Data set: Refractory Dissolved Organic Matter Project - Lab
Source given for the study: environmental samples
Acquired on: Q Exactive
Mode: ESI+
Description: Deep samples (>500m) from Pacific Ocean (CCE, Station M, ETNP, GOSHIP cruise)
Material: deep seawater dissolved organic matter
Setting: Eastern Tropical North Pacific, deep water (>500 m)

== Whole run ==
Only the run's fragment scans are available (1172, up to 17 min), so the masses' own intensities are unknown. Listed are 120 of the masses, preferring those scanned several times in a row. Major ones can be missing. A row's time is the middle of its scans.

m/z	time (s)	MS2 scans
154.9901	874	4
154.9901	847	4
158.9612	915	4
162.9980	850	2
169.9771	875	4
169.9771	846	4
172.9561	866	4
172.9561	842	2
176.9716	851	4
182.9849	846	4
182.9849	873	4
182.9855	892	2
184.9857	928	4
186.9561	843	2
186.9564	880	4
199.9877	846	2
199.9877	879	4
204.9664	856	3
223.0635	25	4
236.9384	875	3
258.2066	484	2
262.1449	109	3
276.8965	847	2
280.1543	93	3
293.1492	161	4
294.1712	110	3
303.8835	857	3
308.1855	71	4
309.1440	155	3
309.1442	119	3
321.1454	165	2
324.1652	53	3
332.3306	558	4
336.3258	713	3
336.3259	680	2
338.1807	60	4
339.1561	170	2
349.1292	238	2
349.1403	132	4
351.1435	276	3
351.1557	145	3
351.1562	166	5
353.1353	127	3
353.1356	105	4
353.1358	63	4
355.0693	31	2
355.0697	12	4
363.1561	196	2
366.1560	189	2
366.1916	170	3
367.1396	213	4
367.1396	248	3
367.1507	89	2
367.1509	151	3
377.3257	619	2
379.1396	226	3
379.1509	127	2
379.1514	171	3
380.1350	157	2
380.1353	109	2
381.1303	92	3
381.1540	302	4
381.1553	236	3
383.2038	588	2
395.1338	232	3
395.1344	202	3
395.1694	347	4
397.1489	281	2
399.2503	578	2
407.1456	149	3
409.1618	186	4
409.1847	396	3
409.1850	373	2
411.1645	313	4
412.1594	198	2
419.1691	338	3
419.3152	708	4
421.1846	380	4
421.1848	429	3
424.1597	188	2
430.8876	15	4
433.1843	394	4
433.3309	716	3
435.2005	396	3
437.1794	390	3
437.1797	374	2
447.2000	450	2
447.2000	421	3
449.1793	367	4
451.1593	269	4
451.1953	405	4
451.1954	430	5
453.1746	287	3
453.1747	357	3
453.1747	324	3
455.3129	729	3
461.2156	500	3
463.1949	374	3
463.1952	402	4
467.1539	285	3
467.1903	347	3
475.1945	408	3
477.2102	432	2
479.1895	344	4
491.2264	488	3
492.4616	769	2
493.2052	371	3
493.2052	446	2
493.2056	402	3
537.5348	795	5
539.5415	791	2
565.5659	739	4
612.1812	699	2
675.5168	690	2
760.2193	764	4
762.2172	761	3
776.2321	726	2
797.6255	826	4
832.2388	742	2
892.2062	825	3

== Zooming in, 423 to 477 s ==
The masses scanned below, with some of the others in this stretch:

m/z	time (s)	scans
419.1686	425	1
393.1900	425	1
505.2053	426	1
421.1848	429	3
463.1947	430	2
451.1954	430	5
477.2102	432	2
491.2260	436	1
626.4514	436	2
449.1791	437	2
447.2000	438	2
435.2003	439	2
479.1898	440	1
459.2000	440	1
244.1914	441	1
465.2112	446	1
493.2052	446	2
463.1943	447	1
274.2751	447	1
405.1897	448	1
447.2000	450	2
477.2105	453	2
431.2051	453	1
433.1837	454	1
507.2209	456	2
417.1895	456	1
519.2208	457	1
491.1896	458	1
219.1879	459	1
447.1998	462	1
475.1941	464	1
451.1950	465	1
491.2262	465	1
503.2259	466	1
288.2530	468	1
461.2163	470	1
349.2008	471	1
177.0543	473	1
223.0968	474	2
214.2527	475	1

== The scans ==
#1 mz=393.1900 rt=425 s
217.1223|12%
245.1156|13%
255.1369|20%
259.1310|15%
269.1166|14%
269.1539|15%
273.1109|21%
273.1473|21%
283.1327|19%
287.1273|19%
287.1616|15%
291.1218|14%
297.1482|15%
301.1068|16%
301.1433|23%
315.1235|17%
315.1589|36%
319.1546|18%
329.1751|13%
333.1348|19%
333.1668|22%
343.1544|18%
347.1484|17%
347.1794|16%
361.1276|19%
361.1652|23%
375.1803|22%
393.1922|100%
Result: Ion C21H29O7+, likely [M+H]+ of C21H28O7; structure open. Estimated probability 0.84.
Peak assignments: 393.1922 C21H29O7+ precursor; 375.1803 C21H27O6+ loss of H2O; 347.1484 C19H23O6+ loss of C2H6O; 315.1589 C19H23O4+ loss of C2H6O3; 301.1433 C18H21O4+ loss of C3H8O3; 297.1482 C19H21O3+; 291.1218 C16H19O5+; 287.1273 C17H19O4+; 283.1327 C18H19O3+; 273.1473 C17H21O3+; 273.1109 C16H17O4+; 259.1310 C16H19O3+; 255.1369 C17H19O2+; 245.1156 C15H17O3+; 217.1223 C14H17O2+

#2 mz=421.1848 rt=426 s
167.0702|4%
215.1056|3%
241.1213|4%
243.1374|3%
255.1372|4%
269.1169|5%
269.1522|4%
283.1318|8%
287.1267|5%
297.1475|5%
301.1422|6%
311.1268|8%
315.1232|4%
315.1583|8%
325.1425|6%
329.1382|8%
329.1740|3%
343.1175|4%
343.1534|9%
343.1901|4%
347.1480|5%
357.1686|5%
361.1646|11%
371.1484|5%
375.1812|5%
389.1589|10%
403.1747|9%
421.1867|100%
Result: Ion C22H29O8+, likely [M+H]+ of C22H28O8; structure open. Estimated probability 0.90.
Peak assignments: 421.1867 C22H29O8+ precursor; 403.1747 C22H27O7+ loss of H2O; 389.1589 C21H25O7+ loss of CH4O; 371.1484 C21H23O6+; 361.1646 C20H25O6+ loss of C2H4O2; 357.1686 C21H25O5+ loss of CH2O2 + H2O; 347.1480 C19H23O6+ loss of C3H6O2; 343.1901 C21H27O4+ loss of CH2O4; 343.1534 C20H23O5+ loss of C2H6O3; 343.1175 C19H19O6+; 329.1740 C20H25O4+ loss of C2H4O4; 329.1382 C19H21O5+ loss of C3H8O3; 325.1425 C20H21O4+; 315.1583 C19H23O4+; 311.1268 C19H19O4+; 301.1422 C18H21O4+; 297.1475 C19H21O3+; 287.1267 C17H19O4+; 283.1318 C18H19O3+; 269.1522 C18H21O2+; 269.1169 C17H17O3+; 255.1372 C17H19O2+; 243.1374 C16H19O2+; 241.1213 C16H17O2+; 215.1056 C14H15O2+; 167.0702 C9H11O3+

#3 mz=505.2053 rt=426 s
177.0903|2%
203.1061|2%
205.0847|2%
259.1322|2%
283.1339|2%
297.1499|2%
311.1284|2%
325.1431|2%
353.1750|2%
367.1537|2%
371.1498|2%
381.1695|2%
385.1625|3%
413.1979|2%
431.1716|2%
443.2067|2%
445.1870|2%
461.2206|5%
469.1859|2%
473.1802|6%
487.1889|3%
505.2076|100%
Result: Best ion formula, uncertain: C26H33O10+. Estimated probability 0.72.
Peak assignments: 505.2076 C26H33O10+ precursor; 473.1802 C25H29O9+ loss of CH4O; 469.1859 C26H29O8+ loss of 2 H2O; 443.2067 C25H31O7+ loss of CH2O3; 385.1625 C22H25O6+; 381.1695 C23H25O5+; 367.1537 C22H23O5+; 353.1750 C22H25O4+; 325.1431 C20H21O4+; 259.1322 C16H19O3+; 205.0847 C12H13O3+; 203.1061 C13H15O2+; 177.0903 C11H13O2+

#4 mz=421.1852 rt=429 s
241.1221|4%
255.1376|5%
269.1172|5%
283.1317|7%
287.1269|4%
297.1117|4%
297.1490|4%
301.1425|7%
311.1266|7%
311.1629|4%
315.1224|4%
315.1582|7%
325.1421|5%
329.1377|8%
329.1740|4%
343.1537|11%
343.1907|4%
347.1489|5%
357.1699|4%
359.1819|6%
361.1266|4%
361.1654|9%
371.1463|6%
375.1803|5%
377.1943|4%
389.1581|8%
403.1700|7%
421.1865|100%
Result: Ion C22H29O8+, likely [M+H]+ of C22H28O8; structure open. Estimated probability 0.89.
Peak assignments: 421.1865 C22H29O8+ precursor; 389.1581 C21H25O7+ loss of CH4O; 377.1943 C21H29O6+ loss of CO2; 375.1803 C21H27O6+ loss of CH2O2; 371.1463 C21H23O6+; 361.1266 C19H21O7+ loss of C3H8O; 357.1699 C21H25O5+ loss of CH2O2 + H2O; 347.1489 C19H23O6+ loss of C3H6O2; 343.1907 C21H27O4+ loss of CH2O4; 343.1537 C20H23O5+ loss of C2H6O3; 329.1740 C20H25O4+ loss of C2H4O4; 329.1377 C19H21O5+ loss of C3H8O3; 325.1421 C20H21O4+; 315.1582 C19H23O4+; 315.1224 C18H19O5+; 311.1629 C20H23O3+; 311.1266 C19H19O4+; 301.1425 C18H21O4+; 287.1269 C17H19O4+; 283.1317 C18H19O3+; 269.1172 C17H17O3+; 255.1376 C17H19O2+; 241.1221 C16H17O2+

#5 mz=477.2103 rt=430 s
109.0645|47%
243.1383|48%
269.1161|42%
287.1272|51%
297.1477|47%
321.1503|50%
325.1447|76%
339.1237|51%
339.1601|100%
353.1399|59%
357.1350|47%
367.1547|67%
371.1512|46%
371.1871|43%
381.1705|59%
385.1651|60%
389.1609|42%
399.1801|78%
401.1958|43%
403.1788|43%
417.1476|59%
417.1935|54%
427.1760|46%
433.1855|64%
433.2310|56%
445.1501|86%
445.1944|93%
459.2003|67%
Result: Ion formula C25H33O9+; adduct and structure open. This scan alone may not settle the call.

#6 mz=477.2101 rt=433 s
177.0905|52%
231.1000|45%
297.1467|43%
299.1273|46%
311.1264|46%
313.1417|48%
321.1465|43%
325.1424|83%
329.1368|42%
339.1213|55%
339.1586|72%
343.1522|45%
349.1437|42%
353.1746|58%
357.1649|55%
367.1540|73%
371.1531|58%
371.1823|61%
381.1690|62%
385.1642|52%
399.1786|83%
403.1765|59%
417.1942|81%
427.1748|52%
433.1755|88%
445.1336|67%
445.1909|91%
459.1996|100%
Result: Ion formula C25H33O9+; adduct and structure open. This scan alone may not settle the call. Estimated probability 0.93.
Peak assignments: 459.1996 C25H31O8+ loss of H2O; 427.1748 C24H27O7+; 399.1786 C23H27O6+ loss of C2H6O3; 385.1642 C22H25O6+ loss of C3H8O3; 381.1690 C23H25O5+; 367.1540 C22H23O5+; 353.1746 C22H25O4+; 349.1437 C22H21O4+; 343.1522 C20H23O5+; 339.1586 C21H23O4+; 329.1368 C19H21O5+; 325.1424 C20H21O4+; 313.1417 C19H21O4+; 311.1264 C19H19O4+; 299.1273 C18H19O4+; 297.1467 C19H21O3+; 231.1000 C14H15O3+; 177.0905 C11H13O2+

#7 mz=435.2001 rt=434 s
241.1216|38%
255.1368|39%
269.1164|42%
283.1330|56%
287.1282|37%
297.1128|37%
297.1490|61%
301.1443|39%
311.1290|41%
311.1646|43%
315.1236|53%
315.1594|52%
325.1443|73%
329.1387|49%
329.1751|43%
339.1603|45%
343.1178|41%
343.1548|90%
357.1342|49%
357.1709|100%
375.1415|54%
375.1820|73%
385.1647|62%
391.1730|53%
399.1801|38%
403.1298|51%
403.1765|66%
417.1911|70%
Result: Ion C23H31O8+, likely [M+H]+ of C23H30O8; structure open.

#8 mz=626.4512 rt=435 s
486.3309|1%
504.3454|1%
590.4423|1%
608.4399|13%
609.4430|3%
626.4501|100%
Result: Ion C37H60N3O5+, likely [M+H]+ of C37H59N3O5; structure open. Estimated probability 0.88.
Peak assignments: 626.4501 C37H60N3O5+ precursor; 608.4399 C37H58N3O4+ loss of H2O; 486.3309 C28H44N3O4+
Ranked candidates for C37H59N3O5 [M+H]+: CCCCCC1C=CC(CCCCCC(C(=O)O)C(O)CCC2(O)CC(CC3=CCNC(N)=C3)CC2Cc2ccc[nH]2)C(O)C1, p=0.38; CCCCCC1C=CC(CCCCCC(C(=O)O)C(O)C2C=CC3C(Cc4ccnc(N)c4)C(CNCC)CC3(O)C2)C(O)C1, p=0.07; not listed, p=0.55

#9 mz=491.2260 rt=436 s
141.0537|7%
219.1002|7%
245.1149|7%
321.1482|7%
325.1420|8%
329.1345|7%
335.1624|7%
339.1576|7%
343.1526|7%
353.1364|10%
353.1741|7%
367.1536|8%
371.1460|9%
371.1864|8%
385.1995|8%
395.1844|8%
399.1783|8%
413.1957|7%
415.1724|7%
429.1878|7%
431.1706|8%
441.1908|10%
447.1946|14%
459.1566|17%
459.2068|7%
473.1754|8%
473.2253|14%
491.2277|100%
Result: Best ion formula, uncertain: C26H35O9+. This scan alone may not settle the call.

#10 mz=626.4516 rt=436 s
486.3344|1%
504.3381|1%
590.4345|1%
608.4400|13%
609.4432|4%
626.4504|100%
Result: Ion C37H60N3O5+, likely [M+H]+ of C37H59N3O5; structure open. Estimated probability 0.88.
Peak assignments: 626.4504 C37H60N3O5+ precursor; 608.4400 C37H58N3O4+ loss of H2O
Ranked candidates for C37H59N3O5 [M+H]+: CCCCCC1C=CC(CCCCCC(C(=O)O)C(O)CCC2(O)CC(CC3=CCNC(N)=C3)CC2Cc2ccc[nH]2)C(O)C1, p=0.38; CCCCCC1C=CC(CCCCCC(C(=O)O)C(O)C2C=CC3C(Cc4ccnc(N)c4)C(CNCC)CC3(O)C2)C(O)C1, p=0.07; not listed, p=0.55

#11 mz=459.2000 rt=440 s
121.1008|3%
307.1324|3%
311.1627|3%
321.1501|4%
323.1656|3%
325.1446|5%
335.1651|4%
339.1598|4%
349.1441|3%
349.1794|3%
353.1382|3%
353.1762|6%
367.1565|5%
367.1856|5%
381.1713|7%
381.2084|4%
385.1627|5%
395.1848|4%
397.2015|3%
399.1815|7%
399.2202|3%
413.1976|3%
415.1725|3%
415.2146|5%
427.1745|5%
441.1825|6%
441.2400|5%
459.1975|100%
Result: Best ion formula, uncertain: C25H31O8+. This scan alone may not settle the call.

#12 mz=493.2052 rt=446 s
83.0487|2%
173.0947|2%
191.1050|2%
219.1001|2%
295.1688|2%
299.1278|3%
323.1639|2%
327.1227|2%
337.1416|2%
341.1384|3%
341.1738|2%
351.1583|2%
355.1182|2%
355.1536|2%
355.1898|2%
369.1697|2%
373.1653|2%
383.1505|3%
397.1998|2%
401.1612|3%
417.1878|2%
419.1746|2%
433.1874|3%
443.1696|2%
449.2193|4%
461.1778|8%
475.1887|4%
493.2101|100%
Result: Neutral losses: CH4O to 461.1778. Small ions: 83.0487 C5H7O+.

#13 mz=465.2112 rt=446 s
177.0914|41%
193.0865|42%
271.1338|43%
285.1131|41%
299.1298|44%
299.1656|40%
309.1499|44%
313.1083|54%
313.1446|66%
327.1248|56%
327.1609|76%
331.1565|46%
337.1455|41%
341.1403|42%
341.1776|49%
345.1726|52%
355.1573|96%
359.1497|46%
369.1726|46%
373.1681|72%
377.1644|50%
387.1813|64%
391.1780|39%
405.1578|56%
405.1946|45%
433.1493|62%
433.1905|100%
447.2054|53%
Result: Best ion formula, uncertain: C24H33O9+. This scan alone may not settle the call.

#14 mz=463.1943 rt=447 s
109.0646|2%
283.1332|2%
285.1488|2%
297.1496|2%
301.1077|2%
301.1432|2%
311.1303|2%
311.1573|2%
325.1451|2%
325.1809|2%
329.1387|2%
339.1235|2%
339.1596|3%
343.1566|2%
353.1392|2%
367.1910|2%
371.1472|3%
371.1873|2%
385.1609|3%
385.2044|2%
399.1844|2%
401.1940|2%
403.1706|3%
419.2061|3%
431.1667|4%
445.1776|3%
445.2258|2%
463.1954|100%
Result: Ion formula C24H31O9+; adduct and structure open. This scan alone may not settle the call.

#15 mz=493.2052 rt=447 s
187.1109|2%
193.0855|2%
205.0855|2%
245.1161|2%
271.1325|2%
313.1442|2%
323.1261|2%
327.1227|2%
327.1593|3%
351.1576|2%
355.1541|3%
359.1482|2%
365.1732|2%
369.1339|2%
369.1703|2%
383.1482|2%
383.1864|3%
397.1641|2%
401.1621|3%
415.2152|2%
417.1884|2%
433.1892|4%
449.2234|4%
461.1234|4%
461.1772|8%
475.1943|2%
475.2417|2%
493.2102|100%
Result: Neutral losses: H2O to 475.1943, CH4O to 461.1772.

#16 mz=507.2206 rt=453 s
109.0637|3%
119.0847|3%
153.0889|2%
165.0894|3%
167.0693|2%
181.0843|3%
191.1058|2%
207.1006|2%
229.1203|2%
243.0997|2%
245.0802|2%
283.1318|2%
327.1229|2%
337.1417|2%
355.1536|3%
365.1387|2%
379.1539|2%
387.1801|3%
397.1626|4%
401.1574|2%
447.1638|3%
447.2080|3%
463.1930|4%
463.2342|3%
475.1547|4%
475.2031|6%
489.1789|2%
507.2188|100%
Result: Best ion formula, uncertain: C26H35O10+. This scan alone may not settle the call. Estimated probability 0.78.
Peak assignments: 507.2188 C26H35O10+ precursor; 463.1930 C24H31O9+ loss of C2H4O; 447.1638 C23H27O9+ loss of C3H8O; 401.1574 C22H25O7+; 397.1626 C23H25O6+; 387.1801 C22H27O6+; 379.1539 C23H23O5+; 355.1536 C21H23O5+; 327.1229 C19H19O5+; 283.1318 C18H19O3+; 245.0802 C14H13O4+; 243.0997 C15H15O3+; 207.1006 C12H15O3+; 191.1058 C12H15O2+; 167.0693 C9H11O3+; 119.0847 C9H11+; 109.0637 C7H9O+

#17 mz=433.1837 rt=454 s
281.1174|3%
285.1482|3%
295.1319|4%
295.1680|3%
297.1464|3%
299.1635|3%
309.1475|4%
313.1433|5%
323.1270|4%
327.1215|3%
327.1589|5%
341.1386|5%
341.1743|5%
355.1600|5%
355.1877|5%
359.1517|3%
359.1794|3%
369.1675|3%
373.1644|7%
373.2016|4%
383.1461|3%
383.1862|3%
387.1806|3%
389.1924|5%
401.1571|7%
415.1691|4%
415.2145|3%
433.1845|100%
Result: Ion C23H29O8+, likely [M+H]+ of C23H28O8; structure open. Estimated probability 0.72.
Peak assignments: 433.1845 C23H29O8+ precursor; 401.1571 C22H25O7+ loss of CH4O; 383.1461 C22H23O6+; 373.1644 C21H25O6+ loss of C2H4O2; 369.1675 C22H25O5+ loss of CH2O2 + H2O; 355.1877 C22H27O4+ loss of CH2O4; 341.1743 C21H25O4+ loss of C2H4O4; 341.1386 C20H21O5+ loss of C3H8O3; 327.1589 C20H23O4+; 327.1215 C19H19O5+; 323.1270 C20H19O4+; 313.1433 C19H21O4+; 309.1475 C20H21O3+; 299.1635 C19H23O3+; 297.1464 C19H21O3+; 295.1680 C20H23O2+; 295.1319 C19H19O3+; 285.1482 C18H21O3+; 281.1174 C18H17O3+

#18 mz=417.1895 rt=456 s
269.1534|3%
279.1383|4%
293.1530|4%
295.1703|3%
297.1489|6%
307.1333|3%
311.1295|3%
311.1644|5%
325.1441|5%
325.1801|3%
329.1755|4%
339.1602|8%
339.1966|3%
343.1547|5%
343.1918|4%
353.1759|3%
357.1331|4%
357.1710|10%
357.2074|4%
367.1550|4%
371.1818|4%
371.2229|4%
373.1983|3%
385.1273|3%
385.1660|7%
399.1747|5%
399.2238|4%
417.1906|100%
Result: Best ion formula, uncertain: C23H29O7+. This ion alone may not settle the call.

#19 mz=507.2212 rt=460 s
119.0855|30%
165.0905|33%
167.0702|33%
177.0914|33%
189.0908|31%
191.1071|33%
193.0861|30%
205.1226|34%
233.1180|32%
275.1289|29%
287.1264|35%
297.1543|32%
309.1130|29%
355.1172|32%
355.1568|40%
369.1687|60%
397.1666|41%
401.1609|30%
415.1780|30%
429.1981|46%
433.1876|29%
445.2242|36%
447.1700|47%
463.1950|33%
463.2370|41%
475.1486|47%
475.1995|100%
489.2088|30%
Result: Best ion formula, uncertain: C26H35O10+.

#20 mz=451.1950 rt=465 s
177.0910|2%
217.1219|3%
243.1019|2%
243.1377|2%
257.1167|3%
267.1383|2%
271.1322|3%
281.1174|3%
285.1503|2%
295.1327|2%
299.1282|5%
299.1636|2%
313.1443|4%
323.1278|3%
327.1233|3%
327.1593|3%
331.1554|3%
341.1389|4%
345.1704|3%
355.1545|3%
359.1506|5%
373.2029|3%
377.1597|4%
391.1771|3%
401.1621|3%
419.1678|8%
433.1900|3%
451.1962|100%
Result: Best ion formula, uncertain: C23H31O9+.

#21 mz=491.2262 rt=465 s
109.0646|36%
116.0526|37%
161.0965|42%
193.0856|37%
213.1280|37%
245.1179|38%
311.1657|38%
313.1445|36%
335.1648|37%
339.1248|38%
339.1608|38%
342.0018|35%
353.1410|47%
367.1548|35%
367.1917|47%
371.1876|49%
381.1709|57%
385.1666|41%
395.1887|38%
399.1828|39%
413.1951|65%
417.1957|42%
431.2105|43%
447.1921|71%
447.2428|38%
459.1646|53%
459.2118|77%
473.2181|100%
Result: Best ion formula, uncertain: C26H35O9+. This scan alone may not settle the call.

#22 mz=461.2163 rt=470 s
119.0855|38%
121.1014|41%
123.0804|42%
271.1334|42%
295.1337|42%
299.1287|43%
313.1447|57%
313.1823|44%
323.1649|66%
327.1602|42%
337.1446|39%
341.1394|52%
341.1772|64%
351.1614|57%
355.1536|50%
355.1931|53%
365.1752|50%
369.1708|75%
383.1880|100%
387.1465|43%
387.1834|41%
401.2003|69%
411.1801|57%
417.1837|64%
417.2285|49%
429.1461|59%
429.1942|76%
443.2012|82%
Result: Best ion formula, uncertain: C25H33O8+. This scan alone may not settle the call.

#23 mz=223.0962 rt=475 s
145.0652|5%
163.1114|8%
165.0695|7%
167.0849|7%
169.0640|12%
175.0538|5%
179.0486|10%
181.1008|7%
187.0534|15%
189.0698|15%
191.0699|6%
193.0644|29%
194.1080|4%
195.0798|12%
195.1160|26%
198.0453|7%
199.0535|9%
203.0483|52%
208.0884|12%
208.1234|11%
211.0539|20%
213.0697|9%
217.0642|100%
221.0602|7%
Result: Ion formula C12H15O4+; adduct and structure open. This scan alone may not settle the call.

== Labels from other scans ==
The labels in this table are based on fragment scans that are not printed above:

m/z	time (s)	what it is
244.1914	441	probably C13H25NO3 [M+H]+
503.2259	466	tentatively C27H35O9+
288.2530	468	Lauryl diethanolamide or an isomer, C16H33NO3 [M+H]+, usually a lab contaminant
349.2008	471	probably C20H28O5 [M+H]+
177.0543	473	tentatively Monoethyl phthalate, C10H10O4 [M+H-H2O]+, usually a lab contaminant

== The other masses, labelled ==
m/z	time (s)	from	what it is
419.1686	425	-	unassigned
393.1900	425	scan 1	probably C21H28O7 [M+H]+
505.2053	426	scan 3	tentatively C26H33O10+
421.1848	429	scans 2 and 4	probably C22H28O8 [M+H]+
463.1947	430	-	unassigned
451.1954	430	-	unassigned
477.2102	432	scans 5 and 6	probably C25H33O9+
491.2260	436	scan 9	tentatively C26H35O9+
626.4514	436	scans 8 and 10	probably C37H59N3O5 [M+H]+
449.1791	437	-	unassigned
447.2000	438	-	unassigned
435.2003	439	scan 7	probably C23H30O8 [M+H]+
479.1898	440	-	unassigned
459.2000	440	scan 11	tentatively C25H31O8+
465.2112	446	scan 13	tentatively C24H33O9+
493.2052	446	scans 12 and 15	unassigned
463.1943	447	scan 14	probably C24H31O9+
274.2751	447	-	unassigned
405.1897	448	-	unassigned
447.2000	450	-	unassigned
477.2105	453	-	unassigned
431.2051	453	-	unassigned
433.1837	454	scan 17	probably C23H28O8 [M+H]+
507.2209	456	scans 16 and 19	tentatively C26H35O10+
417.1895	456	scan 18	tentatively C23H29O7+
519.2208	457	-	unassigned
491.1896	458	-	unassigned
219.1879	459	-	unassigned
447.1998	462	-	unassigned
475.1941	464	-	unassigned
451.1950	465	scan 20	tentatively C23H31O9+
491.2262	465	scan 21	tentatively C26H35O9+
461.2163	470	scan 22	tentatively C25H33O8+
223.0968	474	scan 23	probably C12H15O4+
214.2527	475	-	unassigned